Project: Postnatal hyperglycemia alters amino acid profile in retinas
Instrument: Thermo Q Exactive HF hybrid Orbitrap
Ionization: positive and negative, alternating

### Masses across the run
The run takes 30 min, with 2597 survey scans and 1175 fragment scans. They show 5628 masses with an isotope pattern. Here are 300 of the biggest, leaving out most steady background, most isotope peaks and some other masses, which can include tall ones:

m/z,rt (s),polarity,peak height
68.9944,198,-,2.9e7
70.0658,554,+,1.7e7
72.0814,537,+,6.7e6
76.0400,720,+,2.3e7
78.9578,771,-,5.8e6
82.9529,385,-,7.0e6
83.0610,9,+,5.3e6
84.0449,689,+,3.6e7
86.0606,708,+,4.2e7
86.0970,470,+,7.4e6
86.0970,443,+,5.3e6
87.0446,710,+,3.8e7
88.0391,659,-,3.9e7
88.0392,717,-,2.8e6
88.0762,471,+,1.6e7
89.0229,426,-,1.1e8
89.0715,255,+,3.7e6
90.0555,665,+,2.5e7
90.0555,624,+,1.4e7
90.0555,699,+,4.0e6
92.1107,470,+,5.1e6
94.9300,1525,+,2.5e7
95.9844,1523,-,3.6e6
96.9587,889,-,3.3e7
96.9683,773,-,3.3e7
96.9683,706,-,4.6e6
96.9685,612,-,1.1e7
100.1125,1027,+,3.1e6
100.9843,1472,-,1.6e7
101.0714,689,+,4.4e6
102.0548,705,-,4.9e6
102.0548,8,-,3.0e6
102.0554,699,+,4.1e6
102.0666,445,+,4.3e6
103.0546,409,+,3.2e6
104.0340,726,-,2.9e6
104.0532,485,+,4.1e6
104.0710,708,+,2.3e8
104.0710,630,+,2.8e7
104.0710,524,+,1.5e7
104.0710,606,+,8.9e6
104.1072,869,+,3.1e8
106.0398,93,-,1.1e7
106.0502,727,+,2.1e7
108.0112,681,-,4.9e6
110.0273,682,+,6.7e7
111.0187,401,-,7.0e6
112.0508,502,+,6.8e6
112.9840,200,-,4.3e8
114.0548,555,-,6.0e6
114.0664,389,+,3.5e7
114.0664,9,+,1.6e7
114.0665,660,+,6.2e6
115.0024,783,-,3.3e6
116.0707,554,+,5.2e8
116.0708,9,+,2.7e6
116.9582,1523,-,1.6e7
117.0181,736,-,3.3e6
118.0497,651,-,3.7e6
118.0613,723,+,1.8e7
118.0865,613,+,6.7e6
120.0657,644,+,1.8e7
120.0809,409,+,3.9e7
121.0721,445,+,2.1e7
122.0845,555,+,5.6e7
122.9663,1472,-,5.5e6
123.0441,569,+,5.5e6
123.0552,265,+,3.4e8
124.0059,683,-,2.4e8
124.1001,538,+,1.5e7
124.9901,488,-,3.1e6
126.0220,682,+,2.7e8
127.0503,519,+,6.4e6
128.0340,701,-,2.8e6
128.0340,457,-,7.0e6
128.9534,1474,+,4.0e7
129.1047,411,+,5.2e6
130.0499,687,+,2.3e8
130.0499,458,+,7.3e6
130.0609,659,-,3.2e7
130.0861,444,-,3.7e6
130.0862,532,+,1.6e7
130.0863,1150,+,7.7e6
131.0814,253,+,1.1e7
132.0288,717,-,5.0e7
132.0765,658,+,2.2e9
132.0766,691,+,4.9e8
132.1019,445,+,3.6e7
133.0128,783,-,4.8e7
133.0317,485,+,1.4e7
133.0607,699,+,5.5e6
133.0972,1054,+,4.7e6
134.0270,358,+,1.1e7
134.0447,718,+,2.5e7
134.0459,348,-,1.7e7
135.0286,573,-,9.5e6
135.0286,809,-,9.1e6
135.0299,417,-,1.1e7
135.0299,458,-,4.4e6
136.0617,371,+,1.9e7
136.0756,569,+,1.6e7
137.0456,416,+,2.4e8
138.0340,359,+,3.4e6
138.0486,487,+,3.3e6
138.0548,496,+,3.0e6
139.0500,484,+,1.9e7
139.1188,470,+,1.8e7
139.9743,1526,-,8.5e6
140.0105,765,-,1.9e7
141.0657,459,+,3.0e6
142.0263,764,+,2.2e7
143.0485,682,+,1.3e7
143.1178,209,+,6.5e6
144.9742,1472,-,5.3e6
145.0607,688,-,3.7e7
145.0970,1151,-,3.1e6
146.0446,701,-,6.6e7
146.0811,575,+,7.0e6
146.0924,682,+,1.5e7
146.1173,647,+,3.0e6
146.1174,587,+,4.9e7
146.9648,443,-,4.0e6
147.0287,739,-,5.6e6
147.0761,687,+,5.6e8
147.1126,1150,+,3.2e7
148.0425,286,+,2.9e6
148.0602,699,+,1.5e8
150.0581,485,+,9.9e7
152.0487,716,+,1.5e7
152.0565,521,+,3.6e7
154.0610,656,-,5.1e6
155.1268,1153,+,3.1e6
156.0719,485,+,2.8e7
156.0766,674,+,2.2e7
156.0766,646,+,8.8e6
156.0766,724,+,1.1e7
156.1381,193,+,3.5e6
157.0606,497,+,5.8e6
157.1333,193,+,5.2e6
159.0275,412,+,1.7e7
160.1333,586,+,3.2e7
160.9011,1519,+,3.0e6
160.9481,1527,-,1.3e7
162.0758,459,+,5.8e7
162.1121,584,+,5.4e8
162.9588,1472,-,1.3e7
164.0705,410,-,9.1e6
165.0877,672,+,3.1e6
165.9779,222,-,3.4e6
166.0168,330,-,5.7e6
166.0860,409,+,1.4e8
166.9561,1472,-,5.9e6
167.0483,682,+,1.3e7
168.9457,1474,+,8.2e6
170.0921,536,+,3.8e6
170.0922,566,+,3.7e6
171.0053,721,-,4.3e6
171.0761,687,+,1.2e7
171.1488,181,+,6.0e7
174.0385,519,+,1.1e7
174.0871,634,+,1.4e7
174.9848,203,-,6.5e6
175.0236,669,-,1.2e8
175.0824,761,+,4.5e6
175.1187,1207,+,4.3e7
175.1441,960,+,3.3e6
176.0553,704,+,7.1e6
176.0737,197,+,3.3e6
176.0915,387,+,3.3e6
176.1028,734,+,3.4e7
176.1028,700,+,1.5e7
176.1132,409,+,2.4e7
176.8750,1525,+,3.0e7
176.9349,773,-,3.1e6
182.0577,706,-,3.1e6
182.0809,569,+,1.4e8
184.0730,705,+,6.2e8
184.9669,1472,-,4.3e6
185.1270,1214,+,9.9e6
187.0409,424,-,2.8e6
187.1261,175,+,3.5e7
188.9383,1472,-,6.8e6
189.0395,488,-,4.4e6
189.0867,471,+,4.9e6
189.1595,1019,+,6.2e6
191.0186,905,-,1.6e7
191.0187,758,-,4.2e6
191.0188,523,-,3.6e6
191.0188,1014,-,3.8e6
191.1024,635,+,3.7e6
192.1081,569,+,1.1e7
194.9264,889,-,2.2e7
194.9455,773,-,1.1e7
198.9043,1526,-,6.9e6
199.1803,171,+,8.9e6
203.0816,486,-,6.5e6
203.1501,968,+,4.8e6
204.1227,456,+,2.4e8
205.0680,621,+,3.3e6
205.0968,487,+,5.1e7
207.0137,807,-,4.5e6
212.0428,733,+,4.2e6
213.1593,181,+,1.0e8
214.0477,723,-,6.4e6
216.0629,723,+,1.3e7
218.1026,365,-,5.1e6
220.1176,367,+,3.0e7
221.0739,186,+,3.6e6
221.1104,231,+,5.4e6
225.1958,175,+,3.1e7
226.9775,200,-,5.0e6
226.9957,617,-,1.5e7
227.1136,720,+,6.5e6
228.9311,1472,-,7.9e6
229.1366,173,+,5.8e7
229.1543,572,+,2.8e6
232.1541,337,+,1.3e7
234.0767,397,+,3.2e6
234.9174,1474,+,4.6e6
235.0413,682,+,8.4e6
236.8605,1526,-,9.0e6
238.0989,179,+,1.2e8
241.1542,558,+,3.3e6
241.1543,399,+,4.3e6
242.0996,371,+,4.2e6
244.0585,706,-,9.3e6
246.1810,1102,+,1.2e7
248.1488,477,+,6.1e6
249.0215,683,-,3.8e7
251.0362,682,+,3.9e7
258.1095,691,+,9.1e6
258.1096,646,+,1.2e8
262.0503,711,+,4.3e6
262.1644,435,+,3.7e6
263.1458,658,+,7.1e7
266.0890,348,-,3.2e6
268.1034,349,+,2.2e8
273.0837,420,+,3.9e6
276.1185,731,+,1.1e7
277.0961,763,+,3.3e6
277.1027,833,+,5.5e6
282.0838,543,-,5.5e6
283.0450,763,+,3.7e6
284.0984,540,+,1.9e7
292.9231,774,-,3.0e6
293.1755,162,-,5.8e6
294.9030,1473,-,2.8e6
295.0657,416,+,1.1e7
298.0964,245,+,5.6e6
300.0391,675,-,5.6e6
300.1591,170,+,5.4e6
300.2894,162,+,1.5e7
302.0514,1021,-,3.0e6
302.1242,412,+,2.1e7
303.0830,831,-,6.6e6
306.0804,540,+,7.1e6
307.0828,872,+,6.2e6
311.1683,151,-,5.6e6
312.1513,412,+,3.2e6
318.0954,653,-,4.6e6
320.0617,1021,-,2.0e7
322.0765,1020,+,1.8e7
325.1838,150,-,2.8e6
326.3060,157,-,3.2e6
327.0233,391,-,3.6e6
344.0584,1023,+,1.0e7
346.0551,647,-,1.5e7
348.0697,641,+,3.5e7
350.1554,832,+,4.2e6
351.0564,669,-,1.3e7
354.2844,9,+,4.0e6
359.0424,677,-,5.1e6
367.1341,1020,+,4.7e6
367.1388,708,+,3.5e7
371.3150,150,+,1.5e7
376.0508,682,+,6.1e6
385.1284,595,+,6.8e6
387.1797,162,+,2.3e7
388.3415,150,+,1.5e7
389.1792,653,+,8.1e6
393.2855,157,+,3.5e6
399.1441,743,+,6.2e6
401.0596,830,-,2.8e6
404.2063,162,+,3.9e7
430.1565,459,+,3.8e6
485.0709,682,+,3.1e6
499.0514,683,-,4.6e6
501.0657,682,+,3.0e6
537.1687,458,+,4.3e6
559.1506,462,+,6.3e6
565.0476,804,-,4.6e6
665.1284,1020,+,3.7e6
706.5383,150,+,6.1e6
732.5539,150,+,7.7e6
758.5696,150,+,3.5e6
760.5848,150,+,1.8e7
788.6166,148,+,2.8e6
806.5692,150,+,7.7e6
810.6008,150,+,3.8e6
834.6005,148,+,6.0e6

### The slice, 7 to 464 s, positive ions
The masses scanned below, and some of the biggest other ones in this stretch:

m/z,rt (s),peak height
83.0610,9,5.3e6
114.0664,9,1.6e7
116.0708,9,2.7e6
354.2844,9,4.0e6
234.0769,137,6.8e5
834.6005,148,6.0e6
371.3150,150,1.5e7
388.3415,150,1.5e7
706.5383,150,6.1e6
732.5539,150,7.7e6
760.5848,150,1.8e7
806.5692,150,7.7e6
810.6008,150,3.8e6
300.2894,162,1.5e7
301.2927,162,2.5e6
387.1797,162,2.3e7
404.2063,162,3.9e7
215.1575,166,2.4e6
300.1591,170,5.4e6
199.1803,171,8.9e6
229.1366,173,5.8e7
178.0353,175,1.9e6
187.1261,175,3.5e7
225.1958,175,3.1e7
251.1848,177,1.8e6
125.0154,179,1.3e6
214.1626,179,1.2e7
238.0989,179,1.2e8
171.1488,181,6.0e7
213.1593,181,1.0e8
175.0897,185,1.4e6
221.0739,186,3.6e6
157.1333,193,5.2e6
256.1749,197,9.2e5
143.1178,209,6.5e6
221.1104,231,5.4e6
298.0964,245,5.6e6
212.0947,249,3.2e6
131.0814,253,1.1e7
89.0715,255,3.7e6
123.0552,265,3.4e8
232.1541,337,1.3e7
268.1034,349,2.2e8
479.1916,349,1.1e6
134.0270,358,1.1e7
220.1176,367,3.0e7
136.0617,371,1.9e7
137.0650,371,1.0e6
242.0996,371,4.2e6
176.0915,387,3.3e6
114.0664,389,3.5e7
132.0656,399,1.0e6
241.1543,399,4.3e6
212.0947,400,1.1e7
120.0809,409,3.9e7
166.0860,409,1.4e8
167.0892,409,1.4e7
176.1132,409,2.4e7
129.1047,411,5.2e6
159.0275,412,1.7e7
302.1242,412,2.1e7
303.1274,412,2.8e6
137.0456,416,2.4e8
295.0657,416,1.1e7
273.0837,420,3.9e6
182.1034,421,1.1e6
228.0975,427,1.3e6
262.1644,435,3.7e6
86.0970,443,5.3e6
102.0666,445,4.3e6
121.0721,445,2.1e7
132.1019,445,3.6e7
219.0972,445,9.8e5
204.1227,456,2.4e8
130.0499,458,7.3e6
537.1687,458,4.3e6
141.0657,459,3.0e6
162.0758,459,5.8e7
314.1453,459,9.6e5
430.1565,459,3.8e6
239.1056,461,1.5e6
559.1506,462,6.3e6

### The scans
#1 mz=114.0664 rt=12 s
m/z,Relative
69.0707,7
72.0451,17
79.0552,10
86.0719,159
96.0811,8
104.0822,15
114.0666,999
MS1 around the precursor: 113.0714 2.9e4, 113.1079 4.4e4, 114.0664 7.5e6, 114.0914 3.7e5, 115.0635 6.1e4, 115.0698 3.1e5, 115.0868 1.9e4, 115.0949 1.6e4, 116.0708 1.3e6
[M+H]+ of C4H7N3O; best candidate, uncertain: Creatinine, CN1CC(=O)NC1=N. Likely class: Carboxylic acids and derivatives.
Peaks:
  m/z 114.0666 C4H8N3O+ precursor
  m/z 86.0719 C3H8N3+ (CO lost)
  m/z 72.0451 C3H6NO+ (CH2N2 lost)
Chance of each structure:
  0.54 Creatinine, CN1CC(=O)NC1=N as [M+H]+
  0.07 Creatine, CN(CC(=O)O)C(=N)N as [M+H-H2O]+
  0.39 other

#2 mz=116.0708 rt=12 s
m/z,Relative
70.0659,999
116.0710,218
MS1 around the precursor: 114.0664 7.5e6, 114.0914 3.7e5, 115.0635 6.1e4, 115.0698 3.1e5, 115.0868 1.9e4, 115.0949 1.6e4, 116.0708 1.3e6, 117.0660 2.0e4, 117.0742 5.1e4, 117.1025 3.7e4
[M+H]+ of C5H9NO2: Proline, O=C(O)C1CCCN1.
Peaks:
  m/z 116.0710 C5H10NO2+ precursor
  m/z 70.0659 C4H8N+ pyrrolinium (proline/pyrrolidine immonium)
Chance of each structure for C5H9NO2 [M+H]+:
  0.96 Proline, O=C(O)C1CCCN1
  0.04 other

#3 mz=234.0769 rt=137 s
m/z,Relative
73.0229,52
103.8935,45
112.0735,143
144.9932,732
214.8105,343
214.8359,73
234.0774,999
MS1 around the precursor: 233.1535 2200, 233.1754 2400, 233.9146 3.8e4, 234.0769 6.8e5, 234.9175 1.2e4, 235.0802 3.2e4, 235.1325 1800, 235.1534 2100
Best ion formula, uncertain: C7H17NNaO4S+.
Peaks:
  m/z 234.0774 C7H17NNaO4S+ precursor
  m/z 144.9932 C3H6NaO3S+ (C4H11NO lost)
  m/z 112.0735 C4H11NNaO+
Chance of each structure for C7H17NO4S [M+Na]+:
  0.16 C[N+](C)(CCO)CCCS(=O)(=O)[O-]
  0.84 other

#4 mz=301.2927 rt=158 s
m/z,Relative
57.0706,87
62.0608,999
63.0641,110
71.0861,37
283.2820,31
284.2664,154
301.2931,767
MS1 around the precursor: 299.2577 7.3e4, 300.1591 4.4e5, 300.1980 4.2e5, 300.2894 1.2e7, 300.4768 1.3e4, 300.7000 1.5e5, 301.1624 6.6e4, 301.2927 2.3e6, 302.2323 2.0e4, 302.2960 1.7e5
[M+H]+ of C18H37NO2; probably Palmitoylethanolamide, CCCCCCCCCCCCCCCC(=O)NCCO or a near isomer. Likely class: Organonitrogen compounds. The selected precursor is its M+1 isotope peak.

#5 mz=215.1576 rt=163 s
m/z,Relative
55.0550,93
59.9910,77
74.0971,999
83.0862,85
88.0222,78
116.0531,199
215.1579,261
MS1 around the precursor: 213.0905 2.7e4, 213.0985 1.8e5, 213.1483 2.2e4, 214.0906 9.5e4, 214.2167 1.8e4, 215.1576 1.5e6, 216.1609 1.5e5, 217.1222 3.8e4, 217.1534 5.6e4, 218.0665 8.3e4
[M+H]+ of C11H22N2S, probably 3-cyclohexyl-1,1-diethylthiourea, CCN(CC)C(=S)NC1CCCCC1. Likely class: Thioureas.
Peaks:
  m/z 215.1579 C11H23N2S+ precursor
  m/z 116.0531 C5H10NS+ from *C(=S)N(CC)CC
  m/z 88.0222 C3H6NS+
  m/z 83.0862 C6H11+ from *C1CCCCC1
  m/z 74.0971 C4H12N+ from *N(CC)CC
  m/z 59.9910 CH2NS+
  m/z 55.0550 C4H7+
Chance of each structure for C11H22N2S [M+H]+:
  0.77 3-cyclohexyl-1,1-diethylthiourea, CCN(CC)C(=S)NC1CCCCC1
  0.23 other

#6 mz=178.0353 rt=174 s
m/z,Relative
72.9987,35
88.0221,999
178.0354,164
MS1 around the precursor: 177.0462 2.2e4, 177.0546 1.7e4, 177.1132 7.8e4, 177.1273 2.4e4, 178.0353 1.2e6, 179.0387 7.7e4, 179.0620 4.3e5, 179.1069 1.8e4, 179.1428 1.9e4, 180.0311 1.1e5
Ion C6H12NOS2+, likely [M+H]+ of C6H11NOS2; structure open.
Peaks:
  m/z 178.0354 C6H12NOS2+ precursor
  m/z 88.0221 C3H6NS+ (C3H6OS lost)

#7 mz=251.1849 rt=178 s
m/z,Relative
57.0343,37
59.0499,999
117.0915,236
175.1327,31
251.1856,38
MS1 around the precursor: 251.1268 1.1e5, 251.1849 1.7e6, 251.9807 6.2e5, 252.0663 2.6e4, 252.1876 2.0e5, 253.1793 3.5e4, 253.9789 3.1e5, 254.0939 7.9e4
[M+H]+ of C12H26O5; best candidate, uncertain: Tetrapropylene glycol, CC(O)COC(C)COC(C)COC(C)CO. Likely class: Organooxygen compounds.
Peaks:
  m/z 251.1856 C12H27O5+ precursor
  m/z 117.0915 C6H13O2+
  m/z 59.0499 C3H7O+
Chance of each structure for C12H26O5 [M+H]+:
  0.53 Tetrapropylene glycol, CC(O)COC(C)COC(C)COC(C)CO
  0.07 CC(O)COCC(C)OC(C)COCC(C)O
  0.06 1-[2-[2-(2-hydroxypropoxy)propoxy]propoxy]propan-2-ol, CC(O)COCC(C)OCC(C)OCC(C)O
  0.04 3-[3-[3-(3-hydroxypropoxy)propoxy]propoxy]propan-1-ol, OCCCOCCCOCCCOCCCO
  0.30 other

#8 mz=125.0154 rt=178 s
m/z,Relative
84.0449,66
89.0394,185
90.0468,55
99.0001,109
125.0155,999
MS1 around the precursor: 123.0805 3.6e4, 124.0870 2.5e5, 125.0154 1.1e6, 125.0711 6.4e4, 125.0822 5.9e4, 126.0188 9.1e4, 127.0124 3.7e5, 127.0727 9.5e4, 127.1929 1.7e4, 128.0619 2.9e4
Best ion formula, uncertain: C7H6Cl+. Possibly formed in the source.
Peaks:
  m/z 125.0155 C7H6Cl+ precursor
  m/z 99.0001 C5H4Cl+ (C2H2 lost)
  m/z 90.0468 C7H6+•
  m/z 89.0394 C7H5+ (HCl lost)

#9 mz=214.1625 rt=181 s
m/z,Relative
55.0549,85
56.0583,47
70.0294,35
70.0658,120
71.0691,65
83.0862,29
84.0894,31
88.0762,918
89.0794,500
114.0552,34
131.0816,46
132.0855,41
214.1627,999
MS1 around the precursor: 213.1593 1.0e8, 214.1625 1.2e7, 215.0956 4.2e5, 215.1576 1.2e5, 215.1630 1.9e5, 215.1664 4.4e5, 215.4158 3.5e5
Ion C11H21N2O2+, likely [M+H]+ of C11H20N2O2; structure open. Likely class: Oxazinanes. The selected precursor is its M+1 isotope peak.

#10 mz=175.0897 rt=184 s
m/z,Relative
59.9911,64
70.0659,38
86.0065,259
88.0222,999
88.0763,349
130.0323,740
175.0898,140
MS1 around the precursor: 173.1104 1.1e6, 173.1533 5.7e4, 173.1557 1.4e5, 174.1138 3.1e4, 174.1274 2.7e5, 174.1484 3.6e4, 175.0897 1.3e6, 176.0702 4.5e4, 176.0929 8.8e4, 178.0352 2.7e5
[M+H]+ of C7H14N2OS; best candidate, uncertain: N,N-dimethylmorpholine-4-carbothioamide, CN(C)C(=S)N1CCOCC1.
Peaks:
  m/z 175.0898 C7H15N2OS+ precursor
  m/z 130.0323 C5H8NOS+ (C2H7N lost)
  m/z 88.0763 C4H10NO+ (C3H5NS lost)
  m/z 88.0222 C3H6NS+ (C4H9NO lost)
  m/z 86.0065 C3H4NS+ (C4H11NO lost)
  m/z 59.9911 CH2NS+
Chance of each structure for C7H14N2OS [M+H]+:
  0.56 N,N-dimethylmorpholine-4-carbothioamide, CN(C)C(=S)N1CCOCC1
  0.44 other

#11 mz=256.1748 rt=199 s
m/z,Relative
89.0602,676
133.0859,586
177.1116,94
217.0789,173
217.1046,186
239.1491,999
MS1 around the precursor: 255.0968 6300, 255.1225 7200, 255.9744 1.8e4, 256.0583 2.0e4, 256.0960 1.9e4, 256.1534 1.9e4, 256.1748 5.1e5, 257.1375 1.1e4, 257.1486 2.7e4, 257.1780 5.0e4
[M+NH4]+ of C10H22O6, probably pentaethylene glycol, OCCOCCOCCOCCOCCO. Likely class: Organooxygen compounds.
Peaks:
  m/z 239.1491 C10H23O6+ (NH3 lost)
  m/z 177.1116 C8H17O4+ from *CCOCCOCCOCCO
  m/z 133.0859 C6H13O3+ from *CCOCCOCCO
  m/z 89.0602 C4H9O2+ from *CCOCCO
Chance of each structure for C10H22O6 [M+NH4]+:
  0.90 pentaethylene glycol, OCCOCCOCCOCCOCCO
  0.10 other

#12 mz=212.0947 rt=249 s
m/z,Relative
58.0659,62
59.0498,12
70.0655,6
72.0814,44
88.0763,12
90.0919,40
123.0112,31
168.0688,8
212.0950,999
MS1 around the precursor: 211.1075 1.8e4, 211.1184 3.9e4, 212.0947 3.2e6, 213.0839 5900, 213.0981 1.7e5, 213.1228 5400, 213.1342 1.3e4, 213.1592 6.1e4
Composition C7H18NO4S+; not identified further. Likely class: Organic sulfonic acids and derivatives.
Peaks:
  m/z 212.0950 C7H18NO4S+ precursor
  m/z 168.0688 C5H14NO3S+ (C2H4O lost)
  m/z 123.0112 C3H7O3S+ (C4H11NO lost)
  m/z 90.0919 C4H12NO+
  m/z 88.0763 C4H10NO+
  m/z 72.0814 C4H10N+
  m/z 70.0655 C4H8N+
  m/z 59.0498 C3H7O+
  m/z 58.0659 C3H8N+

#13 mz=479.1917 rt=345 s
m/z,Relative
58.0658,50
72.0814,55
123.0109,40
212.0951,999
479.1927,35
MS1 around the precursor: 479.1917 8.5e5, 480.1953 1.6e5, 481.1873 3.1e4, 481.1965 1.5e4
Small ions: 72.0814 C4H10N+, 58.0658 C3H8N+.

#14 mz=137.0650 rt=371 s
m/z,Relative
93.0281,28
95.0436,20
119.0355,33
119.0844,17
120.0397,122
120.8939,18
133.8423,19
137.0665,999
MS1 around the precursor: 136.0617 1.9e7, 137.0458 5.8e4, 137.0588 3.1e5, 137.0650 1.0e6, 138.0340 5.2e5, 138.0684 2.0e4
Losses from the precursor: NH3 to 120.0397.

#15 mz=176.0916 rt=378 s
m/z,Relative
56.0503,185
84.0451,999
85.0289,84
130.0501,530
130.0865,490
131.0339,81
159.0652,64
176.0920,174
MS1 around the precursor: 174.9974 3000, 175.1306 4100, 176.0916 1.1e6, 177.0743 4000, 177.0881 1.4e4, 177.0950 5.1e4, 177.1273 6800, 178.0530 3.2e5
[M+H]+ of C7H13NO4, probably Poly(gamma-ethyl L-glutamate), CCOC(=O)CCC(N)C(=O)O.
Peaks:
  m/z 176.0920 C7H14NO4+ precursor
  m/z 159.0652 C7H11O4+ (NH3 lost)
  m/z 131.0339 C5H7O4+ (C2H7N lost)
  m/z 130.0865 C6H12NO2+ (CH2O2 lost)
  m/z 130.0501 C5H8NO3+ (C2H6O lost)
  m/z 85.0289 C4H5O2+ (C3H9NO2 lost)
  m/z 84.0451 C4H6NO+ (C3H8O3 lost)
  m/z 56.0503 C3H6N+
Chance of each structure for C7H13NO4 [M+H]+:
  0.77 Poly(gamma-ethyl L-glutamate), CCOC(=O)CCC(N)C(=O)O
  0.23 other

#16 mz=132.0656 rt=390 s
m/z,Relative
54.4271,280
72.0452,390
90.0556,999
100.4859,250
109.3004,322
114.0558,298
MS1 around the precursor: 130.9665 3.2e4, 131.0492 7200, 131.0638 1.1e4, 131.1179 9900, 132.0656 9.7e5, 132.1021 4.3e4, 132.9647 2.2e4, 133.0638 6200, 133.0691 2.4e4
Ion C5H10NO3+, likely [M+H]+ of C5H9NO3; structure open. Likely class: Carboxylic acids and derivatives.
Peaks:
  m/z 114.0558 C5H8NO2+ (H2O lost)
  m/z 90.0556 C3H8NO2+ (C2H2O lost)
  m/z 72.0452 C3H6NO+ (C2H4O2 lost)
Chance of each structure for C5H9NO3 [M+H]+:
  0.43 N-Acetyl-beta-alanine, CC(=O)NCCC(=O)O
  0.14 N-acetylalanine, CC(=O)NC(C)C(=O)O
  0.43 other

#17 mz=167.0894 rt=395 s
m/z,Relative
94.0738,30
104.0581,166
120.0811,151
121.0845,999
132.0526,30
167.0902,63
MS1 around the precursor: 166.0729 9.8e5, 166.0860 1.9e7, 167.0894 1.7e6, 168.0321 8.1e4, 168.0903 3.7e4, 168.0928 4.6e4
Losses from the precursor: CH2O2 to 121.0845.

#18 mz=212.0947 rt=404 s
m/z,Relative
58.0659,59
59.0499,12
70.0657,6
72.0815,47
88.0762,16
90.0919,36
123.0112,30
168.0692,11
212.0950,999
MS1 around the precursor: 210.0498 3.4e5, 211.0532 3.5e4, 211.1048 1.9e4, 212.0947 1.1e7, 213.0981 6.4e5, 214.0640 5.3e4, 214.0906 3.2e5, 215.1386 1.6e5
Composition C7H18NO4S+; not identified further.
Peaks:
  m/z 212.0950 C7H18NO4S+ precursor
  m/z 168.0692 C5H14NO3S+ (C2H4O lost)
  m/z 123.0112 C3H7O3S+ (C4H11NO lost)
  m/z 90.0919 C4H12NO+
  m/z 88.0762 C4H10NO+
  m/z 72.0815 C4H10N+
  m/z 70.0657 C4H8N+
  m/z 59.0499 C3H7O+
  m/z 58.0659 C3H8N+

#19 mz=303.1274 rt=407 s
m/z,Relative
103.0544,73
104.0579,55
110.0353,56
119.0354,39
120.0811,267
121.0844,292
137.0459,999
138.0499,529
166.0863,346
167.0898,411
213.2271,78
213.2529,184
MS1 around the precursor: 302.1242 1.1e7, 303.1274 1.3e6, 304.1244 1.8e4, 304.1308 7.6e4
Small ions: 137.0459 C5H5N4O+, 120.0811 C8H10N+, 110.0353 C4H4N3O+, 103.0544 C8H7+. Possible markers: 120.0811 (phenylalanine immonium).

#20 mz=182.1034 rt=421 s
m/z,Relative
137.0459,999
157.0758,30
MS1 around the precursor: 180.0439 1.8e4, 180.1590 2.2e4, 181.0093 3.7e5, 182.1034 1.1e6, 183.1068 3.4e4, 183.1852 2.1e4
Ion C7H12N5O+, likely [M+H]+ of C7H11N5O; structure open.
Peaks:
  m/z 137.0459 C5H5N4O+ (C2H7N lost)
Chance of each structure for C7H11N5O [M+H]+:
  0.12 NCC1=CNC2N=C(N)NC(=O)C12
  0.88 other

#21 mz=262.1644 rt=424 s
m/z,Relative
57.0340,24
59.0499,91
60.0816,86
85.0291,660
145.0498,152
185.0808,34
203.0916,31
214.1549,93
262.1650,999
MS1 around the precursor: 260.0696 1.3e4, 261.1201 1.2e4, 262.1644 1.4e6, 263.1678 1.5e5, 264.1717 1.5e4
Fragments are those of a acylcarnitine. Mass fits CAR 5:0;O, C12H23NO5, as [M+H]+. Only the carbons, unsaturation and extra oxygens of the chain are known.
Peaks:
  m/z 262.1650 C12H24NO5+ precursor
  m/z 203.0916 C9H15O5+ (C3H9N lost)
  m/z 185.0808 C9H13O4+
  m/z 145.0498 C6H9O4+
  m/z 85.0291 C4H5O2+
  m/z 60.0816 C3H10N+
  m/z 59.0499 C3H7O+

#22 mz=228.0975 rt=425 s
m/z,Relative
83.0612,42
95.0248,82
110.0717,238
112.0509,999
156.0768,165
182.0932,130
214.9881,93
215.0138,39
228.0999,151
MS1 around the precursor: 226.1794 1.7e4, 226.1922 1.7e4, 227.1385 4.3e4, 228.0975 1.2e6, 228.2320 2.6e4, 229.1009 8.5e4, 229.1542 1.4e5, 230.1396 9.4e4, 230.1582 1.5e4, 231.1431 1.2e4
Ion C9H14N3O4+, likely [M+H]+ of C9H13N3O4; structure open. Likely class: Pyrimidine nucleosides.
Peaks:
  m/z 228.0999 C9H14N3O4+ precursor
  m/z 182.0932 C8H12N3O2+ (CH2O2 lost)
  m/z 156.0768 C6H10N3O2+ (C3H4O2 lost)
  m/z 112.0509 C4H6N3O+
  m/z 110.0717 C5H8N3+
  m/z 95.0248 C4H3N2O+
  m/z 83.0612 C4H7N2+
Chance of each structure for C9H13N3O4 [M+H]+:
  0.38 Deoxycytidine, N=c1ccn(C2CC(O)C(CO)O2)c(O)n1
  0.04 Nc1ccn(C2COC(CO)CO2)c(=O)n1
  0.58 other

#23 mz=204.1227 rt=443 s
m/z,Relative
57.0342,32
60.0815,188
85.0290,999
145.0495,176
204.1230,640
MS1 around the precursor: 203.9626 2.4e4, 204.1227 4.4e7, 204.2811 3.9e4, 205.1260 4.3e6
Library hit: Acetylcarnitine; C9H17NO4; [M+H]+; CC(=O)OC(CC(=O)[O-])C[N+](C)(C)C. Lipid shorthand: CAR 2:0.
Peaks:
  m/z 204.1230 C9H18NO4+ precursor
  m/z 145.0495 C6H9O4+ (C3H9N lost)
  m/z 85.0290 C4H5O2+ acylcarnitine marker
  m/z 60.0815 C3H10N+ protonated trimethylamine
  m/z 57.0342 C3H5O+

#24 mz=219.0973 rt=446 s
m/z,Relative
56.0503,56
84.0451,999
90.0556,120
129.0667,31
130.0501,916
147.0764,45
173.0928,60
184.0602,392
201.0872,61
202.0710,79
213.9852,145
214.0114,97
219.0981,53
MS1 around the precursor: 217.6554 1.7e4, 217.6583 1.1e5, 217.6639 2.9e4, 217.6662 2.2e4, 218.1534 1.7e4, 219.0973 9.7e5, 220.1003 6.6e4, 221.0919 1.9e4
Ion C8H15N2O5+, likely [M+H]+ of C8H14N2O5; structure open. Likely class: Carboxylic acids and derivatives.
Peaks:
  m/z 219.0981 C8H15N2O5+ precursor
  m/z 202.0710 C8H12NO5+ (NH3 lost)
  m/z 201.0872 C8H13N2O4+ (H2O lost)
  m/z 184.0602 C8H10NO4+ (H2O + NH3 lost)
  m/z 173.0928 C7H13N2O3+ (CH2O2 lost)
  m/z 147.0764 C5H11N2O3+ (C3H4O2 lost)
  m/z 130.0501 C5H8NO3+ (C3H7NO2 lost)
  m/z 90.0556 C3H8NO2+
  m/z 84.0451 C4H6NO+
  m/z 56.0503 C3H6N+
Chance of each structure for C8H14N2O5 [M+H]+:
  0.49 N-lactoylglutamine, CC(O)C(=O)NC(CCC(N)=O)C(=O)O
  0.51 other

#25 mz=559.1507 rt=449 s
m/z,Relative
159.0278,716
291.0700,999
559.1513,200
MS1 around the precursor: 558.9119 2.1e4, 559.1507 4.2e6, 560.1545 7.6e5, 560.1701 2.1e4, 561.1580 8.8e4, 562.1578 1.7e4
Composition C20H24N8NaO10+; not identified further.
Peaks:
  m/z 559.1513 C20H24N8NaO10+ precursor
  m/z 159.0278 C5H4N4NaO+

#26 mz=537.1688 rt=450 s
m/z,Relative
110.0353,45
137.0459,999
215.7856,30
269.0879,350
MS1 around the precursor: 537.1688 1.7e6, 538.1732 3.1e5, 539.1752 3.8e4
Composition C20H25N8O10+; not identified further. Likely class: Purine nucleosides.
Peaks:
  m/z 137.0459 C5H5N4O+
  m/z 110.0353 C4H4N3O+

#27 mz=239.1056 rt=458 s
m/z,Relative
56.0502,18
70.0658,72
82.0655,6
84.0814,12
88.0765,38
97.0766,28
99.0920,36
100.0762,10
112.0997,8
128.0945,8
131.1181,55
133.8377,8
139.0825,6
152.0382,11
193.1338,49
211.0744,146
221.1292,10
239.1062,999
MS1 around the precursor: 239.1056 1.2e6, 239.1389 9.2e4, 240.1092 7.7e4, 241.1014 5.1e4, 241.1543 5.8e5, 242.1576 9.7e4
[M+H]+ of C8H18N2O4S: 4-(2-Hydroxyethyl)-1-piperazineethanesulfonic acid, O=S(=O)(O)CCN1CCN(CCO)CC1. Likely class: Diazinanes.
Peaks:
  m/z 239.1062 C8H19N2O4S+ precursor
  m/z 211.0744 C6H15N2O4S+ (C2H4 lost)
  m/z 152.0382 C4H10NO3S+ (C4H9NO lost)
  m/z 131.1181 C6H15N2O+ from *N1CCN(CCO)CC1
  m/z 100.0762 C5H10NO+
  m/z 99.0920 C5H11N2+
  m/z 97.0766 C5H9N2+
  m/z 88.0765 C4H10NO+
  m/z 84.0814 C5H10N+
  m/z 82.0655 C5H8N+
  m/z 70.0658 C4H8N+
  m/z 56.0502 C3H6N+
Chance of each structure for C8H18N2O4S [M+H]+:
  0.91 4-(2-Hydroxyethyl)-1-piperazineethanesulfonic acid, O=S(=O)(O)CCN1CCN(CCO)CC1
  0.09 other

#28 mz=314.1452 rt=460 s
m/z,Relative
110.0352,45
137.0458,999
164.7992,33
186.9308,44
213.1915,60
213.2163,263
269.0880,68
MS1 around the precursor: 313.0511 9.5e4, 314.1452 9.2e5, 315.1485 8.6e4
Candidate ion formulas, none certain: C12H20N5O5+, score 0.51. If right, neutral C12H19N5O5, [M+H]+. If C12H20N5O5+: assigned ions: 269.0880 C10H13N4O5+, 110.0352 C4H4N3O+.

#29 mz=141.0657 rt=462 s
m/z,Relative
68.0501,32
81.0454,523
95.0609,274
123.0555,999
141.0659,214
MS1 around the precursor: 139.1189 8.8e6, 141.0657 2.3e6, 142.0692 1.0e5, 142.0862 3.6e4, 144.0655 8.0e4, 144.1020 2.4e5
[M+H]+ of C6H8N2O2; best candidate, uncertain: imidazole propionate, O=C(O)CCc1c[nH]cn1. Likely class: Azoles.
Peaks:
  m/z 141.0659 C6H9N2O2+ precursor
  m/z 123.0555 C6H7N2O+ (H2O lost)
  m/z 95.0609 C5H7N2+ (CH2O2 lost)
  m/z 81.0454 C4H5N2+ (C2H4O2 lost)
Chance of each structure for C6H8N2O2 [M+H]+:
  0.53 imidazole propionate, O=C(O)CCc1c[nH]cn1
  0.05 2-(1,2-dihydropyrazin-2-yl)acetic acid, O=C(O)CC1C=NC=CN1
  0.42 other

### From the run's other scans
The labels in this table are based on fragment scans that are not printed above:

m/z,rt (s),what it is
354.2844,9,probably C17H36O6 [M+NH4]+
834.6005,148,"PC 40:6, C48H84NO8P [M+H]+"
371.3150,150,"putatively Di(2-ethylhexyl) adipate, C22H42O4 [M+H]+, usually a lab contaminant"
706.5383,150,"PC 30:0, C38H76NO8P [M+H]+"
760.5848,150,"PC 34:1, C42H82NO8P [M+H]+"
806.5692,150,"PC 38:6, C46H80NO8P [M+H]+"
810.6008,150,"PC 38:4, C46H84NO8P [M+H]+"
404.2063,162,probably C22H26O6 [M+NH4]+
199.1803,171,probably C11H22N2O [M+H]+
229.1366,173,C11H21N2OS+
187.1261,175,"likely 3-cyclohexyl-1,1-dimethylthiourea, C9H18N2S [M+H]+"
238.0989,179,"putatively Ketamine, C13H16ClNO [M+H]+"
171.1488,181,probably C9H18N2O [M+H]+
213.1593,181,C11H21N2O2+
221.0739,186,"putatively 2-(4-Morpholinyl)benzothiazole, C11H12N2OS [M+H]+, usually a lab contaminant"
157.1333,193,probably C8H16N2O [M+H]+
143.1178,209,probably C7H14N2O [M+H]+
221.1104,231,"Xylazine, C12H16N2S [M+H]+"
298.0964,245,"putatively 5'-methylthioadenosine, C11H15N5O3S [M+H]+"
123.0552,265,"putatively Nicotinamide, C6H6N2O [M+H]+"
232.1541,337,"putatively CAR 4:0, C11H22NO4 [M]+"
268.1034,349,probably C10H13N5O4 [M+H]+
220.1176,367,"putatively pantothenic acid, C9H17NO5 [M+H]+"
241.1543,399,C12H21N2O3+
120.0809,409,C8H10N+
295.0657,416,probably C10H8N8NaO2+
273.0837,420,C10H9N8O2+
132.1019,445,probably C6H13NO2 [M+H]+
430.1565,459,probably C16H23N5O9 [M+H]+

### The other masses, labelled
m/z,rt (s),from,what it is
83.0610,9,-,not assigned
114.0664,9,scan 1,"tentatively Creatinine, C4H7N3O [M+H]+"
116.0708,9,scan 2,"Proline, C5H9NO2 [M+H]+"
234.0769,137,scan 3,tentatively C7H17NNaO4S+
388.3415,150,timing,"probably [M+NH4]+ of the molecule that gives 371.3150 (putatively Di(2-ethylhexyl) adipate), usually a lab contaminant"
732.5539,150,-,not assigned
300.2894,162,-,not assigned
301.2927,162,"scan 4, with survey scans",probably an isotope peak of 300.2894
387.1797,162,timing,probably [M+H]+ of the molecule that gives 404.2063 (C22H26O6)
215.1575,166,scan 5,"likely 3-cyclohexyl-1,1-diethylthiourea, C11H22N2S [M+H]+, usually a lab contaminant"
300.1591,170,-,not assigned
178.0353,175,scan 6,probably C6H11NOS2 [M+H]+
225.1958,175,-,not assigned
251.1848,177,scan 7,"tentatively Tetrapropylene glycol, C12H26O5 [M+H]+, usually a lab contaminant"
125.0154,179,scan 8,tentatively C7H6Cl+
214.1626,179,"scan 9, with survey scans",probably an isotope peak of 213.1593
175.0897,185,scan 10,"tentatively N,N-dimethylmorpholine-4-carbothioamide, C7H14N2OS [M+H]+"
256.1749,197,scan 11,"likely pentaethylene glycol, C10H22O6 [M+NH4]+, usually a lab contaminant"
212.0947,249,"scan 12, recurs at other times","C7H18NO4S+ (perhaps background, or a peak's tail)"
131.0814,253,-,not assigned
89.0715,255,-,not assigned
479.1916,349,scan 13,not assigned
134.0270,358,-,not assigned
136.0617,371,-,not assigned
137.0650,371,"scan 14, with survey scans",probably an isotope peak of 136.0617
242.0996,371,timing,probably [M+Na]+ of the molecule that gives 220.1176 (putatively pantothenic acid)
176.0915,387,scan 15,"likely Poly(gamma-ethyl L-glutamate), C7H13NO4 [M+H]+"
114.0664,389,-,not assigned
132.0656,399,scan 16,probably C5H9NO3 [M+H]+
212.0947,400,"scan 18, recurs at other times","C7H18NO4S+ (perhaps background, or a peak's tail)"
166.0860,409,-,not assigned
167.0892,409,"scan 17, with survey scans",probably an isotope peak of 166.0860
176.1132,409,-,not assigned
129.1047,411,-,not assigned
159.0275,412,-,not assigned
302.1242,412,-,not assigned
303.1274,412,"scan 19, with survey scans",probably an isotope peak of 302.1242
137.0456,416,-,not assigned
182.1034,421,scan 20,probably C7H11N5O [M+H]+
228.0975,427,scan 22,probably C9H13N3O4 [M+H]+
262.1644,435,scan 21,"CAR 5:0;O, C12H23NO5 [M+H]+"
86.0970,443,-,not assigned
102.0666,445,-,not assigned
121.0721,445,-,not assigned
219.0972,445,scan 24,probably C8H14N2O5 [M+H]+
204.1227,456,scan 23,"putatively Acetylcarnitine, C9H17NO4 [M+H]+"
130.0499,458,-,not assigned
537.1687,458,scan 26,C20H25N8O10+
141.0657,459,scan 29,"tentatively imidazole propionate, C6H8N2O2 [M+H]+"
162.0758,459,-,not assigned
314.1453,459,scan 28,not assigned
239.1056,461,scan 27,"4-(2-Hydroxyethyl)-1-piperazineethanesulfonic acid, C8H18N2O4S [M+H]+, usually a lab contaminant"
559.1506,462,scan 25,C20H24N8NaO10+

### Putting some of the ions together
- At 150 s, 2 masses probably come from one molecule, putatively Di(2-ethylhexyl) adipate (C22H42O4), usually a lab contaminant: 371.3150 [M+H]+ and 388.3415 [M+NH4]+.
- At 162 s, 2 masses probably come from one molecule, C22H26O6: 404.2063 [M+NH4]+ and 387.1797 [M+H]+.
- At 367 s, 2 masses probably come from one molecule, putatively pantothenic acid (C9H17NO5): 220.1176 [M+H]+ and 242.0996 [M+Na]+.